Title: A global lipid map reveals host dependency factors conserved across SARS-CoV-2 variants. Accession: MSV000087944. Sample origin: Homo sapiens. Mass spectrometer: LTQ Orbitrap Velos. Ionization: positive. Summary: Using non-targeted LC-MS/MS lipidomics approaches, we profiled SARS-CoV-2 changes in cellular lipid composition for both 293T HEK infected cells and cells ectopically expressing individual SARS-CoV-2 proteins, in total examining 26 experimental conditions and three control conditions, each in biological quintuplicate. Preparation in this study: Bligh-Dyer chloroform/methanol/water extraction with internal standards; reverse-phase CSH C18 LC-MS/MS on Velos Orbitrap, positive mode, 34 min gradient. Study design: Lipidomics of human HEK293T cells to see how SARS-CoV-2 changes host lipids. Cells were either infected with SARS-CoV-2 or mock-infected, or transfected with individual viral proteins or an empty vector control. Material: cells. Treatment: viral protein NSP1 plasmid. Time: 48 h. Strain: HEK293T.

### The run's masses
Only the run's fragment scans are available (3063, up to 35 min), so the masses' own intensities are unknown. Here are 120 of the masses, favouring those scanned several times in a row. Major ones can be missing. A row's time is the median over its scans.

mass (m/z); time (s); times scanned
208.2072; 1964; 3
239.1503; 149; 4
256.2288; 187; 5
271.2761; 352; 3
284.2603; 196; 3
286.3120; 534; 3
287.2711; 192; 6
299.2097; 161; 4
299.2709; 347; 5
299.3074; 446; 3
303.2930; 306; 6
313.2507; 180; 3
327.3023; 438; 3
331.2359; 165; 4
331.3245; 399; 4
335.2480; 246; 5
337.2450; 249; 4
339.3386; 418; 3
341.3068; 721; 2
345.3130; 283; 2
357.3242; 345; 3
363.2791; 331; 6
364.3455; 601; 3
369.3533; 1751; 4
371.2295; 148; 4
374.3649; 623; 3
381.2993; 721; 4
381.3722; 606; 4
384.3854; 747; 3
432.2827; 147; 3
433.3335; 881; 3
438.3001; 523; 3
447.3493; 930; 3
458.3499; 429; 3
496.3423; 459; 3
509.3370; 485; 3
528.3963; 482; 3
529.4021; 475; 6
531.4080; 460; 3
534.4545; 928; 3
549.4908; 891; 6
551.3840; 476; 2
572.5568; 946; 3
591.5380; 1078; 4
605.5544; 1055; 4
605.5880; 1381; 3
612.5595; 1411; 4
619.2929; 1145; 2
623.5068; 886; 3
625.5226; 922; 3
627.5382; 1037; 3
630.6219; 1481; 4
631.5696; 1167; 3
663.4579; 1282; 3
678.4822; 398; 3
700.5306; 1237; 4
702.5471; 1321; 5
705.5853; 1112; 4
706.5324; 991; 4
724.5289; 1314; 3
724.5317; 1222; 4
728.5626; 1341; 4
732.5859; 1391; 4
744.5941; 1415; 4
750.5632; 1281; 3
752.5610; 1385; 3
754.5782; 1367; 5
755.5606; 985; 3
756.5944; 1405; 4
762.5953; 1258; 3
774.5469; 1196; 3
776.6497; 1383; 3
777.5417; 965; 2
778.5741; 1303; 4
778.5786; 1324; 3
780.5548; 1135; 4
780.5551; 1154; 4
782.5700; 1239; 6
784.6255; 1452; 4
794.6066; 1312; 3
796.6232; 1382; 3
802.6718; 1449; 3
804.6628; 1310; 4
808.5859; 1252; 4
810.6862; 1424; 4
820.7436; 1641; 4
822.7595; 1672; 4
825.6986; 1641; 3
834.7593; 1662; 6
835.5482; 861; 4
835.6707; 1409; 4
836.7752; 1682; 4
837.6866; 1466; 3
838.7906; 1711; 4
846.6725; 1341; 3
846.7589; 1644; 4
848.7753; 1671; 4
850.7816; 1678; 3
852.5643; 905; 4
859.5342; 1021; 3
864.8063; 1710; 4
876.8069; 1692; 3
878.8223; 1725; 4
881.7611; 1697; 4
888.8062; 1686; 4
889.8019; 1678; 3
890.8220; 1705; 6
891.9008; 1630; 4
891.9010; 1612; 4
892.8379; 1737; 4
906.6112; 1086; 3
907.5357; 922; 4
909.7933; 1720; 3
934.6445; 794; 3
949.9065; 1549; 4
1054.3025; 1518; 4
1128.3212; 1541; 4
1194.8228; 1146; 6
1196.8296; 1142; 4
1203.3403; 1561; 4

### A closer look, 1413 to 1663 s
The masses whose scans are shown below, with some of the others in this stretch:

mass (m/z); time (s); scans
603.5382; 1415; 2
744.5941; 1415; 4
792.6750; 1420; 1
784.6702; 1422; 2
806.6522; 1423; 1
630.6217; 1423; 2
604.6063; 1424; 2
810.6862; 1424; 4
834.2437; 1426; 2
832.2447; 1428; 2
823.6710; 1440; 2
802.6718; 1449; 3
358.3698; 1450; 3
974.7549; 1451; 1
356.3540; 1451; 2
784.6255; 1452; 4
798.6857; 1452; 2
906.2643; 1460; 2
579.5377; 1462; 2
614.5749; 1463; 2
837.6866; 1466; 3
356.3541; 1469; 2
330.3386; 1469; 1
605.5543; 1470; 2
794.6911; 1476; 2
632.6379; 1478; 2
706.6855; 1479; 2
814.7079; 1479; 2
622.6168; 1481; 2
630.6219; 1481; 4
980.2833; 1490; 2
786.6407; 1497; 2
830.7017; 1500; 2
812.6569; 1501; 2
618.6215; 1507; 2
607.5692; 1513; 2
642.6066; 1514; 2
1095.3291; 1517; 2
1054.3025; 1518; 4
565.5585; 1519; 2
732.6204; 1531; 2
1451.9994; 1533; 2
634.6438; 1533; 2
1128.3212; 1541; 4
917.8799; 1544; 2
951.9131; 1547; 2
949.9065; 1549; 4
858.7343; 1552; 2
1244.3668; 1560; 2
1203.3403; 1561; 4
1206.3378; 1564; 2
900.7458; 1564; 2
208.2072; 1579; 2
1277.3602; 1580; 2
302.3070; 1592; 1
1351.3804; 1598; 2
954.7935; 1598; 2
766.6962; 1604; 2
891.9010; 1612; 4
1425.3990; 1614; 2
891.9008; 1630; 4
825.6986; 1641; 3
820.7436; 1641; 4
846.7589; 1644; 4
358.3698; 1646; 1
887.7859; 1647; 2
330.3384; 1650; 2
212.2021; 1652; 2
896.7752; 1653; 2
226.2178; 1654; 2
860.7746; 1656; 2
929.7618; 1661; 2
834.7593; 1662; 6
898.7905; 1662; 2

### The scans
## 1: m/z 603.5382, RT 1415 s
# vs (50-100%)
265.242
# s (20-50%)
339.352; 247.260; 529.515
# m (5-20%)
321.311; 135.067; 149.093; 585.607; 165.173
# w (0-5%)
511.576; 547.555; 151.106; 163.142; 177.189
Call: Ion formula C39H71O4+; adduct and structure open. This scan alone may not settle the call. Much of the strong signal is not assigned to this ion.

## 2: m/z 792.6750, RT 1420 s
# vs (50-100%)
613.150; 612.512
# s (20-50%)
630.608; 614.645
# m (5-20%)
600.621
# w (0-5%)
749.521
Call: Best ion formula, uncertain: C48H90NO7+. This scan alone may not settle the call. Much of the strong signal is not assigned to this ion.

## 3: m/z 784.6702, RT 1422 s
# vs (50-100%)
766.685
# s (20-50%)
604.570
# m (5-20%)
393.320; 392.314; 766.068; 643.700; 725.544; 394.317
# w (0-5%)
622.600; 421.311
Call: Best ion formula, uncertain: C46H90NO8+. This scan alone may not settle the call. Much of the strong signal is not assigned to this ion.

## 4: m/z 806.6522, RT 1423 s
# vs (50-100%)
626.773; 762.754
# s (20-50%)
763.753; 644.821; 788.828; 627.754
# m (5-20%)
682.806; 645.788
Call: Best ion formula, uncertain: C46H89NNaO8+. Another ion of the same compound would help confirm this.

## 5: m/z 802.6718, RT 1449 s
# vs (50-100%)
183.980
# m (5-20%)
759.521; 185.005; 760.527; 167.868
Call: Best ion formula, uncertain: C46H93NO7P+. This scan alone may not settle the call.

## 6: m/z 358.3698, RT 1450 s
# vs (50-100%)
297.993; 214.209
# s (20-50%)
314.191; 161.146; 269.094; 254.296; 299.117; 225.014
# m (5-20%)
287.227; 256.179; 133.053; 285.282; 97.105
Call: Best ion formula, uncertain: C22H48NO2+. Much of the strong signal is not assigned to this ion.

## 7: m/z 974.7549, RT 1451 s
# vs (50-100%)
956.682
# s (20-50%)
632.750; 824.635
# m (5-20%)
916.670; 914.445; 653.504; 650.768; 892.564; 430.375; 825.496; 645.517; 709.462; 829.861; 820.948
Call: Best ion formula, uncertain: C54H104NO13+. This scan alone may not settle the call.

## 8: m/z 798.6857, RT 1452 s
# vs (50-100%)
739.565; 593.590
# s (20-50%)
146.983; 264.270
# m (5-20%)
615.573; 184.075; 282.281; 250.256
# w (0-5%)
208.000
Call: Best ion formula, uncertain: C47H92NO8+. This scan alone may not settle the call.

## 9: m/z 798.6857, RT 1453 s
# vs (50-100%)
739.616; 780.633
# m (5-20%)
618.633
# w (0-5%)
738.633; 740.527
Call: Best ion formula, uncertain: C47H92NO8+. This scan alone may not settle the call. Much of the strong signal is not assigned to this ion.

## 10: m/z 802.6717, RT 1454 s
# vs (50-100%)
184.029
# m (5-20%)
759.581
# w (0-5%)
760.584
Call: Ion formula C46H93NO7P+; adduct and structure open. This scan alone may not settle the call.
Annotated peaks: 184.029 C8H9O3P+•

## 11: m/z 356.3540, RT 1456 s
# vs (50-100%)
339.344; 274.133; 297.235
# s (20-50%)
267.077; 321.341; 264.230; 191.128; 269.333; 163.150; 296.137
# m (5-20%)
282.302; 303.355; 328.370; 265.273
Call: Best ion formula, uncertain: C22H46NO2+.

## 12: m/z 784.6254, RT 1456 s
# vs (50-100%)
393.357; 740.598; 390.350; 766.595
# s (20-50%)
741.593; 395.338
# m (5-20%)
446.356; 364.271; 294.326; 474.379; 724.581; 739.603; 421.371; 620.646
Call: Ion formula C45H87NO7P+; adduct and structure open. This scan alone may not settle the call.

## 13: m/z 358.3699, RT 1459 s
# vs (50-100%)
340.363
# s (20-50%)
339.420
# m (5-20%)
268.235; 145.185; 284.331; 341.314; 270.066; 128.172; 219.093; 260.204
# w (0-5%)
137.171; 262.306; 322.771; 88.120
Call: Best ion formula, uncertain: C22H48NO2+.

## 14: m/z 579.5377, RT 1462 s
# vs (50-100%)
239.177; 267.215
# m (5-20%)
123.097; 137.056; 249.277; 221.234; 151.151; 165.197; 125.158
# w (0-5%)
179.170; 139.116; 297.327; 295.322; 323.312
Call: Ion formula C37H71O4+; adduct and structure open. This scan alone may not settle the call.

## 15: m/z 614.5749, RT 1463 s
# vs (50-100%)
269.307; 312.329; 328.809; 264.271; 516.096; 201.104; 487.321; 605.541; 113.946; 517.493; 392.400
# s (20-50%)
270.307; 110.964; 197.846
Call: Best ion formula, uncertain: C37H76NO5+.

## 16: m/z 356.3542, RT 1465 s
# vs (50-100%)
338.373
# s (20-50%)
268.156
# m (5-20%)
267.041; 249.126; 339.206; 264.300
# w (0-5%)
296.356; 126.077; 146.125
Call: Ion formula C22H46NO2+; adduct and structure open. Much of the strong signal is not assigned to this ion.

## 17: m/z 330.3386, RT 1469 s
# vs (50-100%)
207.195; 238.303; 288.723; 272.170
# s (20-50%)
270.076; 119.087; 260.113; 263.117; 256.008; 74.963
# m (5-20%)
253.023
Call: Best ion formula, uncertain: C20H44NO2+. Much of the strong signal is not assigned to this ion.

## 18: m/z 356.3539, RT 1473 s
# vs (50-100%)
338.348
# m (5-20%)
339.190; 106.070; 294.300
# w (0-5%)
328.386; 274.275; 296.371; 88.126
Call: Best ion formula, uncertain: C22H46NO2+.

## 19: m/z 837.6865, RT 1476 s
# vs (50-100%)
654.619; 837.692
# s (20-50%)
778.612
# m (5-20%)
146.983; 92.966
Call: Likely the lipid SM 42:1;O2 (C47H95N2O6P, [M+Na]+).
Annotated peaks: 146.983 C2H5NaO4P+ | 654.619 C42H81NNaO2+ | 778.612 C44H86NNaO6P+ | 837.692 precursor

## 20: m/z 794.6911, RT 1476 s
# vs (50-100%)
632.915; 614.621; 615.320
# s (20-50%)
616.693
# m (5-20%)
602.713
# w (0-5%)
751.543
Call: Best ion formula, uncertain: C48H92NO7+. Much of the strong signal is not assigned to this ion.

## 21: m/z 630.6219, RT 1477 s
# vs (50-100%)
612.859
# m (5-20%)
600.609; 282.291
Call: Ion formula C42H80NO2+; adduct and structure open. This scan alone may not settle the call. Much of the strong signal is not assigned to this ion.

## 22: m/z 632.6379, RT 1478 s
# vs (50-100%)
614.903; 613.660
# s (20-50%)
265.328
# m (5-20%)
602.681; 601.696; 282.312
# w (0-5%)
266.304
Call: Ion formula C42H82NO2+; adduct and structure open. This scan alone may not settle the call. Much of the strong signal is not assigned to this ion.

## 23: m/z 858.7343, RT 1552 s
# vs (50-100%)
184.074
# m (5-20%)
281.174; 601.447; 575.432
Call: [M+H]+ of PC O-42:1, C50H100NO7P (rule-based lipid annotation). Sum composition; the individual chains are not resolved.
Annotated peaks: 184.074 C5H15NO4P+

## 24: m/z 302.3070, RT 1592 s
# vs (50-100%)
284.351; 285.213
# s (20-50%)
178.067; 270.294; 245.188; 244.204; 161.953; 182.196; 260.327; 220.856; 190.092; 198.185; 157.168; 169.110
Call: Ion formula C18H40NO2+; adduct and structure open. Much of the strong signal is not assigned to this ion.

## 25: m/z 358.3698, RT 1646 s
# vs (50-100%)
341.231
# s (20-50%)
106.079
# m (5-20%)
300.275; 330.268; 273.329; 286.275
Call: Ion formula C22H48NO2+; adduct and structure open.

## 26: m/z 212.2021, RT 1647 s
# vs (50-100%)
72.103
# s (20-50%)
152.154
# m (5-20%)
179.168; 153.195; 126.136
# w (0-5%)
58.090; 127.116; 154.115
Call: Best ion formula, uncertain: C13H26NO+. Much of the strong signal is not assigned to this ion.

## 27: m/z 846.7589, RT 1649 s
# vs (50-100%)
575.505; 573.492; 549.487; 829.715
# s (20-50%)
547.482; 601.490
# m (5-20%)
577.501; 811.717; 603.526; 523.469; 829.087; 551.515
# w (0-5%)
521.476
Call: Ion formula C53H100NO6+; adduct and structure open. Likely class: Glycerolipids.
Annotated peaks: 573.492 C37H65O4+ | 575.505 C37H67O4+ | 603.526 C38H69NO4+•

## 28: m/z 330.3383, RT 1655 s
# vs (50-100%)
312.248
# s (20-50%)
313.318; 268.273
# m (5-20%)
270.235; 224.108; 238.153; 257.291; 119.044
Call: C20H44NO2+; most likely C20H40O2 as [M+NH4]+. No structure assigned. Much of the strong signal is not assigned to this ion.

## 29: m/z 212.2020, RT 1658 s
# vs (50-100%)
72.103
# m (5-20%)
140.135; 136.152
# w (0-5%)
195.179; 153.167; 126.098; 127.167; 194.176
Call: Best ion formula, uncertain: C13H26NO+. This scan alone may not settle the call. Much of the strong signal is not assigned to this ion.

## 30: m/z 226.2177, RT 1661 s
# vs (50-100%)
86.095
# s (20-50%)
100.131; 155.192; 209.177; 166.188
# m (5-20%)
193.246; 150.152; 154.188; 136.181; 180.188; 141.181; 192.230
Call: Best ion formula, uncertain: C14H28NO+. This scan alone may not settle the call.

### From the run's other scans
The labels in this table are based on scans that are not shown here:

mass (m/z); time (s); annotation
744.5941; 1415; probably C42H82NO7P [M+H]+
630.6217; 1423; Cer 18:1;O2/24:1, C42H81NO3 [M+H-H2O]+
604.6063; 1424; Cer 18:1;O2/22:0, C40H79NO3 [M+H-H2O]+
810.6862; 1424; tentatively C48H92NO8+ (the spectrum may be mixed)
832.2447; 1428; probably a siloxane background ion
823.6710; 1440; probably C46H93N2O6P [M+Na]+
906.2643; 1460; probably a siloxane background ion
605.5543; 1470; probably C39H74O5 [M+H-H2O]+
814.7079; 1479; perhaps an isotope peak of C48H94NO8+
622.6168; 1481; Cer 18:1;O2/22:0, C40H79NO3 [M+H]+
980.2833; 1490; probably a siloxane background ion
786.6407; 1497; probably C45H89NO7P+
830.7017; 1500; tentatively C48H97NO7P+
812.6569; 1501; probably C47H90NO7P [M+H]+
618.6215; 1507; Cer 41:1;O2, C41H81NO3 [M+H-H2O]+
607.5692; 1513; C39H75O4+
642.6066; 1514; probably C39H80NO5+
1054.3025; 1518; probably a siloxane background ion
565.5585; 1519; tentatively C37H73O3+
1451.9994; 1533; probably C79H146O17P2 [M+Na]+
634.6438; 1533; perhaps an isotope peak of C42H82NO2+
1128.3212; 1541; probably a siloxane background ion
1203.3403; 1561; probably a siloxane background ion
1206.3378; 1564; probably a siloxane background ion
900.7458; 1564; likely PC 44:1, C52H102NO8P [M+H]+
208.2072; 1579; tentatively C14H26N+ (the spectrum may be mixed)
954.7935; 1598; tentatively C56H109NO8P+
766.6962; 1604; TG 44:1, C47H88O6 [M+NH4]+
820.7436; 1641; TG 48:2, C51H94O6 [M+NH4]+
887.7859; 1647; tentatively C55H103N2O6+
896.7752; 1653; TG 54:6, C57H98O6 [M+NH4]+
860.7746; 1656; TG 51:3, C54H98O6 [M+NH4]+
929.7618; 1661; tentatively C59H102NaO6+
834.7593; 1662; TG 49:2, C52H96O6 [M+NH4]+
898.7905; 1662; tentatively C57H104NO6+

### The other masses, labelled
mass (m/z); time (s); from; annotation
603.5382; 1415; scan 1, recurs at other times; probably C39H71O4+ (the spectrum may be mixed) (perhaps background, or a peak's tail)
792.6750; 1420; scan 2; tentatively C48H90NO7+ (the spectrum may be mixed)
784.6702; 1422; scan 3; tentatively C46H90NO8+ (the spectrum may be mixed)
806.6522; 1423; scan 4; tentatively C46H89NNaO8+
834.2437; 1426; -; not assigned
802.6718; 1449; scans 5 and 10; tentatively C46H93NO7P+
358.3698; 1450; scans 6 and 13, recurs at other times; tentatively C22H48NO2+ (the spectrum may be mixed) (perhaps background, or a peak's tail)
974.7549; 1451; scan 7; tentatively C54H104NO13+
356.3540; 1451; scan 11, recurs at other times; tentatively C22H46NO2+ (perhaps background, or a peak's tail)
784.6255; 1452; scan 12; probably C45H87NO7P+
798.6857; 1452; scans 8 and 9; tentatively C47H92NO8+
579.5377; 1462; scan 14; probably C37H71O4+
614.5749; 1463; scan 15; tentatively C37H76NO5+
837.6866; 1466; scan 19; likely SM 42:1;O2, C47H95N2O6P [M+Na]+
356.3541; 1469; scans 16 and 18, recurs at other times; probably C22H46NO2+ (the spectrum may be mixed) (perhaps background, or a peak's tail)
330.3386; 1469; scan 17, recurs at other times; tentatively C20H44NO2+ (the spectrum may be mixed) (perhaps background, or a peak's tail)
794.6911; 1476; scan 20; tentatively C48H92NO7+ (the spectrum may be mixed)
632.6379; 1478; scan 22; probably C42H82NO2+ (the spectrum may be mixed)
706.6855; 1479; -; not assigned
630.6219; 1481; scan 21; probably C42H80NO2+ (the spectrum may be mixed)
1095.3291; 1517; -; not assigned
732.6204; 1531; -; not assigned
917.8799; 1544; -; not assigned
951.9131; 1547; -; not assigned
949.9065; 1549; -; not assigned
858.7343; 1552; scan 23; PC O-42:1, C50H100NO7P [M+H]+
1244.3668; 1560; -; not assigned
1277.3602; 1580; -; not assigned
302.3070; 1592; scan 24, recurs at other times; probably C18H40NO2+ (the spectrum may be mixed) (perhaps background, or a peak's tail)
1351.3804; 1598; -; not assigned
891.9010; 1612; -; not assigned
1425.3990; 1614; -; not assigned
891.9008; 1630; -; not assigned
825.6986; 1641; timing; probably [M+Na]+ of the molecule that gives 820.7436 (TG 48:2)
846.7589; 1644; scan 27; C53H100NO6+
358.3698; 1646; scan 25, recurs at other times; probably C22H48NO2+ (perhaps background, or a peak's tail)
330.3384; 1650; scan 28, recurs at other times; probably C20H40O2 [M+NH4]+ (the spectrum may be mixed) (perhaps background, or a peak's tail)
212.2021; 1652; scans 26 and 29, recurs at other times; tentatively C13H26NO+ (the spectrum may be mixed) (perhaps background, or a peak's tail)
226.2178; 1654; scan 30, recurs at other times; tentatively C14H28NO+ (perhaps background, or a peak's tail)

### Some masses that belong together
- At 1641 s, 2 masses probably come from one molecule, TG 48:2 (C51H94O6): 820.7436 [M+NH4]+ and 825.6986 [M+Na]+.